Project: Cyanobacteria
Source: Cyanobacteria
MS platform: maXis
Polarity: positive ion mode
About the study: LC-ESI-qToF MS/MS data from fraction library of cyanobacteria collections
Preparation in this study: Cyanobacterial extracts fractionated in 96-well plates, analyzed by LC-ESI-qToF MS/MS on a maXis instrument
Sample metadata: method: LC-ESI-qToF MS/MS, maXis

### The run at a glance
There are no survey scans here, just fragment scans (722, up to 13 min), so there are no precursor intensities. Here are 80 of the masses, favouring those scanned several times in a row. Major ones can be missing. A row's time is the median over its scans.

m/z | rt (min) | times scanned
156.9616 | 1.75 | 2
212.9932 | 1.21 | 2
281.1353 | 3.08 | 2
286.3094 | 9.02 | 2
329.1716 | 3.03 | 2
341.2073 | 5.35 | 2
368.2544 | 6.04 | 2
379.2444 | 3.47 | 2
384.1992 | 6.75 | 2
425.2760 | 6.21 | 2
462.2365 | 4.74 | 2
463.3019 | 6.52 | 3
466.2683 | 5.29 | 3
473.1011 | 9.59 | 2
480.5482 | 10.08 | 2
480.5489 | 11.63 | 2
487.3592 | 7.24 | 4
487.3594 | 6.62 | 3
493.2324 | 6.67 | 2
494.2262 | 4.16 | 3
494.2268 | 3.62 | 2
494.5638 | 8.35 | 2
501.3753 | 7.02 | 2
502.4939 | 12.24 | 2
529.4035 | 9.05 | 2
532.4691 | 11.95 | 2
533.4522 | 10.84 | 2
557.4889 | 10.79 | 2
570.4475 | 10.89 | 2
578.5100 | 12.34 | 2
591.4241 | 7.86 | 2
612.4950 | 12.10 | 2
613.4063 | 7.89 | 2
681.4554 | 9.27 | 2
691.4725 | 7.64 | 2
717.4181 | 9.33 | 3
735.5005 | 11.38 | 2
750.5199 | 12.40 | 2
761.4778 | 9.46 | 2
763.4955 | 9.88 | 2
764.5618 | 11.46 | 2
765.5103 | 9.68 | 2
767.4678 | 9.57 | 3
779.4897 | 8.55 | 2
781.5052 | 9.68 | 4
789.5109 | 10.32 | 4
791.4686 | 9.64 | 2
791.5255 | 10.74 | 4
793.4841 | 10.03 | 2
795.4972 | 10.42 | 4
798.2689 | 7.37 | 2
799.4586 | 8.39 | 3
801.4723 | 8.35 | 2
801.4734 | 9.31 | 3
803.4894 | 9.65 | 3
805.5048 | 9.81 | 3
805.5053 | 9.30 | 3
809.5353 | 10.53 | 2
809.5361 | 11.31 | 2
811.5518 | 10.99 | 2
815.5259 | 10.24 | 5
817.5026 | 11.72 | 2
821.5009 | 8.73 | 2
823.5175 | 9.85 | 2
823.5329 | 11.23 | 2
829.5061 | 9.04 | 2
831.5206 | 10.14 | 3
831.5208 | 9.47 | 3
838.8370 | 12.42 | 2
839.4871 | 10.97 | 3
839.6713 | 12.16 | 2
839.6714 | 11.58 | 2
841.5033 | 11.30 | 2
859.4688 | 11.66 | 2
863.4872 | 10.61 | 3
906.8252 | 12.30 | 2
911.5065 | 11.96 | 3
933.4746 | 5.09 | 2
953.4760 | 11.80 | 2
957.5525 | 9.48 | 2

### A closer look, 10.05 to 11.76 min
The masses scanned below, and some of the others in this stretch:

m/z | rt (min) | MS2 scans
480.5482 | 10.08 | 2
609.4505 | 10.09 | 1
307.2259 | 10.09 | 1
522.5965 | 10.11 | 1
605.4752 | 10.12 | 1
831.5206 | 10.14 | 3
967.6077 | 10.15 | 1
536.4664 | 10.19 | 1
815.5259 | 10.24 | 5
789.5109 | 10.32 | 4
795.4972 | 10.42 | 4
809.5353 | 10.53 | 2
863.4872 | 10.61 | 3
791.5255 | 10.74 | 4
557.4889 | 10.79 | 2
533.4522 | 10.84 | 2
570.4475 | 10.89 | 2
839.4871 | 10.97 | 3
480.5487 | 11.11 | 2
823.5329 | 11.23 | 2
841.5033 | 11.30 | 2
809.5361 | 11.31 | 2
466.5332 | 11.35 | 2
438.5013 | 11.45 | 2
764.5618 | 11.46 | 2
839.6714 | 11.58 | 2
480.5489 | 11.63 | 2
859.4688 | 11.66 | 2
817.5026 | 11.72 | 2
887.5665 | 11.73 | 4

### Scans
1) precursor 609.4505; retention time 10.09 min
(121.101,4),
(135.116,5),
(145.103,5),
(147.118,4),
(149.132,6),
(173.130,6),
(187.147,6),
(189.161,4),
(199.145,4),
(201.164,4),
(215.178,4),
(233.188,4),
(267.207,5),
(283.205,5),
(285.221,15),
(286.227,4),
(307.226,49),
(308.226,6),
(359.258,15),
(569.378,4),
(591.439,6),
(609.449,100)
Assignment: Best ion formula, uncertain: C39H61O5+.
Peaks:
m/z 121.101 C9H13+
m/z 135.116 C10H15+
m/z 145.103 C11H13+
m/z 147.118 C11H15+
m/z 149.132 C11H17+
m/z 173.130 C13H17+
m/z 187.147 C14H19+
m/z 201.164 C15H21+
m/z 215.178 C16H23+
m/z 233.188 C16H25O+
m/z 267.207 C20H27+
m/z 283.205 C20H27O+
m/z 285.221 C20H29O+
m/z 307.226 C19H31O3+
m/z 359.258 C23H35O3+
m/z 591.439 C39H59O4+
m/z 609.449 precursor

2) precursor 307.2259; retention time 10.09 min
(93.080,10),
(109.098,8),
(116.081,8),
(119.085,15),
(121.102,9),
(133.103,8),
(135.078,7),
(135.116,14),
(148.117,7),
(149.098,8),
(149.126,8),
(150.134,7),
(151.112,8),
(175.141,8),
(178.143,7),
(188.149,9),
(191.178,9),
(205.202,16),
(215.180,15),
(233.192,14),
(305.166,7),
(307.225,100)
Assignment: Best ion formula, uncertain: C19H31O3+.

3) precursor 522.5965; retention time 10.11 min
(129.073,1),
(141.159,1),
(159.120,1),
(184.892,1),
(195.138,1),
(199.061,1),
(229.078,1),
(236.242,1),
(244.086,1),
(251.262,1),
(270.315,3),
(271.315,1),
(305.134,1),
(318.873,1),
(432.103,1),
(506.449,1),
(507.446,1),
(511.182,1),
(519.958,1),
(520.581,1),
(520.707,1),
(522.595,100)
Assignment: Best ion formula, uncertain: C36H76N+.

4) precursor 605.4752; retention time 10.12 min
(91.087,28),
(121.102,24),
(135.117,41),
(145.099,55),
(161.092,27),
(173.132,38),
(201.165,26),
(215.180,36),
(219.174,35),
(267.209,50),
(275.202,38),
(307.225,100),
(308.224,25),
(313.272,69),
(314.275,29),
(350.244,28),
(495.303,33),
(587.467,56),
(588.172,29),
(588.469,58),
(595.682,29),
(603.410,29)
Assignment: Best ion formula, uncertain: C37H65O6+. Estimated probability 0.58.
Peaks:
m/z 121.102 C9H13+
m/z 135.117 C10H15+
m/z 173.132 C13H17+
m/z 201.165 C15H21+
m/z 215.180 C16H23+
m/z 219.174 C15H23O+
m/z 267.209 C20H27+
m/z 275.202 C18H27O2+
m/z 307.225 C19H31O3+
m/z 313.272 C19H37O3+
m/z 587.467 C37H63O5+

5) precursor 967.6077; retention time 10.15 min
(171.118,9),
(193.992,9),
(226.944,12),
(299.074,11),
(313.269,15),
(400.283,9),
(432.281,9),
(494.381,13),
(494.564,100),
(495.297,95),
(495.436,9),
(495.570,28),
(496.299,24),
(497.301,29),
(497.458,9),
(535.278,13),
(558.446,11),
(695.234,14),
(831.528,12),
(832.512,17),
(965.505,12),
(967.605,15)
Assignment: Best ion formula, uncertain: C58H90NaO6P2+. This ion alone may not settle the call.

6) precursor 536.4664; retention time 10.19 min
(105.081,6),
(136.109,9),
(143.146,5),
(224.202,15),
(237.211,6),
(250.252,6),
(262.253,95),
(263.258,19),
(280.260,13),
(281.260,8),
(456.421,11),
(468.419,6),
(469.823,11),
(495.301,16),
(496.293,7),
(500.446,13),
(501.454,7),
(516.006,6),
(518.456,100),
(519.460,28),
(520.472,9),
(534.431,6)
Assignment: C33H62NO4+; most likely C33H61NO4 as [M+H]+. No structure assigned. Estimated probability 0.77.
Peaks:
m/z 224.202 C14H26NO+
m/z 250.252 C17H32N+
m/z 262.253 C18H32N+
m/z 280.260 C18H34NO+
m/z 456.421 C31H54NO+
m/z 468.419 C32H54NO+
m/z 500.446 C33H58NO2+
m/z 518.456 C33H60NO3+

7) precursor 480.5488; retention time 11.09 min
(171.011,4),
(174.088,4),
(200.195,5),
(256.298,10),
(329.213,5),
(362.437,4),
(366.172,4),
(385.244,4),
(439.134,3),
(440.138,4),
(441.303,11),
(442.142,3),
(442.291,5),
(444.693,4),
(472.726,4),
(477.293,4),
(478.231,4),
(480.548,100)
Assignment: Best ion formula, uncertain: C33H70N+. This scan alone may not settle the call.

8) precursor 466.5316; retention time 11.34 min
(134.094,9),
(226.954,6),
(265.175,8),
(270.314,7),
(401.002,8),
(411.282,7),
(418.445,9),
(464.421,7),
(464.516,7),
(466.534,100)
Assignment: Best ion formula, uncertain: C32H68N+. This scan alone may not settle the call.

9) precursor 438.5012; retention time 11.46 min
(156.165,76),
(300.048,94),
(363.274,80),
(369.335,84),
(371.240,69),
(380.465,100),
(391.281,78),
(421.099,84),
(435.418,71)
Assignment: Best ion formula, uncertain: C30H64N+. This scan alone may not settle the call. Much of the strong signal is not assigned to this ion.

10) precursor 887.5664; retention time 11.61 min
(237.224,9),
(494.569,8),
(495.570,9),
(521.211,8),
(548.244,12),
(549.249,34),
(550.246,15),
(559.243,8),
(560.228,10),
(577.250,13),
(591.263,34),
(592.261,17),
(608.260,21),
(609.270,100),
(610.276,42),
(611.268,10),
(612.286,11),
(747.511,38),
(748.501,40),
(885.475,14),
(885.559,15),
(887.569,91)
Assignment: Best ion formula, uncertain: C55H75N4O6+. Estimated probability 0.60. Likely class: Tetrapyrroles and derivatives.
Chance of each structure for C55H74N4O6 [M+H]+:
Bacteriochlorophyll B, CC=C1c2cc3[nH]c4c(c3C)C(=O)C(C(=O)OC)c4c3nc(cc4[nH]c(cc(n2)C1C)c(C(C)=O)c4C)C(C)C3CCC(=O)OCC=C(C)CCCC(C)CCCC(C)CCCC(C)C, p=15%
C=Cc1c2[nH]c(c1C)C=C1NC(=C3c4[nH]c(c(C)c4C(=O)C3C(=O)OC)C=c3[nH]c(c(C=O)c3CC)=C2)C(CCC(=O)OCC=C(C)CCCC(C)CCCC(C)CCCC(C)C)C1C, p=5%
C=Cc1c(=CO)c2cc3nc(c4c5nc(cc6[nH]c(cc1[nH]2)c(C)c6CC)=C(C)C5=C(O)C4C(=O)OC)C(CCC(=O)OCC=C(C)CCCC(C)CCCC(C)CCCC(C)C)C3C, p=4%
not listed, p=76%
Peaks:
m/z 521.211 C32H29N2O5+
m/z 548.244 C35H34NO5+
m/z 549.249 C33H33N4O4+
m/z 559.243 C37H35O5+
m/z 577.250 C34H33N4O5+
m/z 591.263 C35H35N4O5+
m/z 609.270 C35H37N4O6+
m/z 887.569 precursor

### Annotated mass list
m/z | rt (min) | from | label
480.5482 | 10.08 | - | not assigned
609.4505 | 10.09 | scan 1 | tentatively C39H61O5+
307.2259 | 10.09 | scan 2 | tentatively C19H31O3+
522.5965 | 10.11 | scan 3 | tentatively C36H76N+
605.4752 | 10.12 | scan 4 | tentatively C37H65O6+
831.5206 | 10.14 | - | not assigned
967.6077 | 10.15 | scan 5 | tentatively C58H90NaO6P2+
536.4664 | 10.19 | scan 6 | probably C33H61NO4 [M+H]+
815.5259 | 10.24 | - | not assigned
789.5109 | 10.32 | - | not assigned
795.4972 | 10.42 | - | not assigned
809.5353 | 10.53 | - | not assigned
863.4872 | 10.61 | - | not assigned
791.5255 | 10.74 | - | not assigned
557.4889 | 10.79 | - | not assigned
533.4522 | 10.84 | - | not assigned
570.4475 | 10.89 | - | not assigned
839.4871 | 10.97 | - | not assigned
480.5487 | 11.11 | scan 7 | tentatively C33H70N+
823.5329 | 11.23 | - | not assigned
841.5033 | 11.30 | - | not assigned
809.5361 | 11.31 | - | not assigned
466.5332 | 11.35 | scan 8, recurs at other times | tentatively C32H68N+ (perhaps background, or a peak's tail)
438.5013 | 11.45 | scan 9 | tentatively C30H64N+ (the spectrum may be mixed)
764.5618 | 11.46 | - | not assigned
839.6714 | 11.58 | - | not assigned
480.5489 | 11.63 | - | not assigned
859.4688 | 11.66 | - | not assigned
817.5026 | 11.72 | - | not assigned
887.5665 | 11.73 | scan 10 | tentatively C55H75N4O6+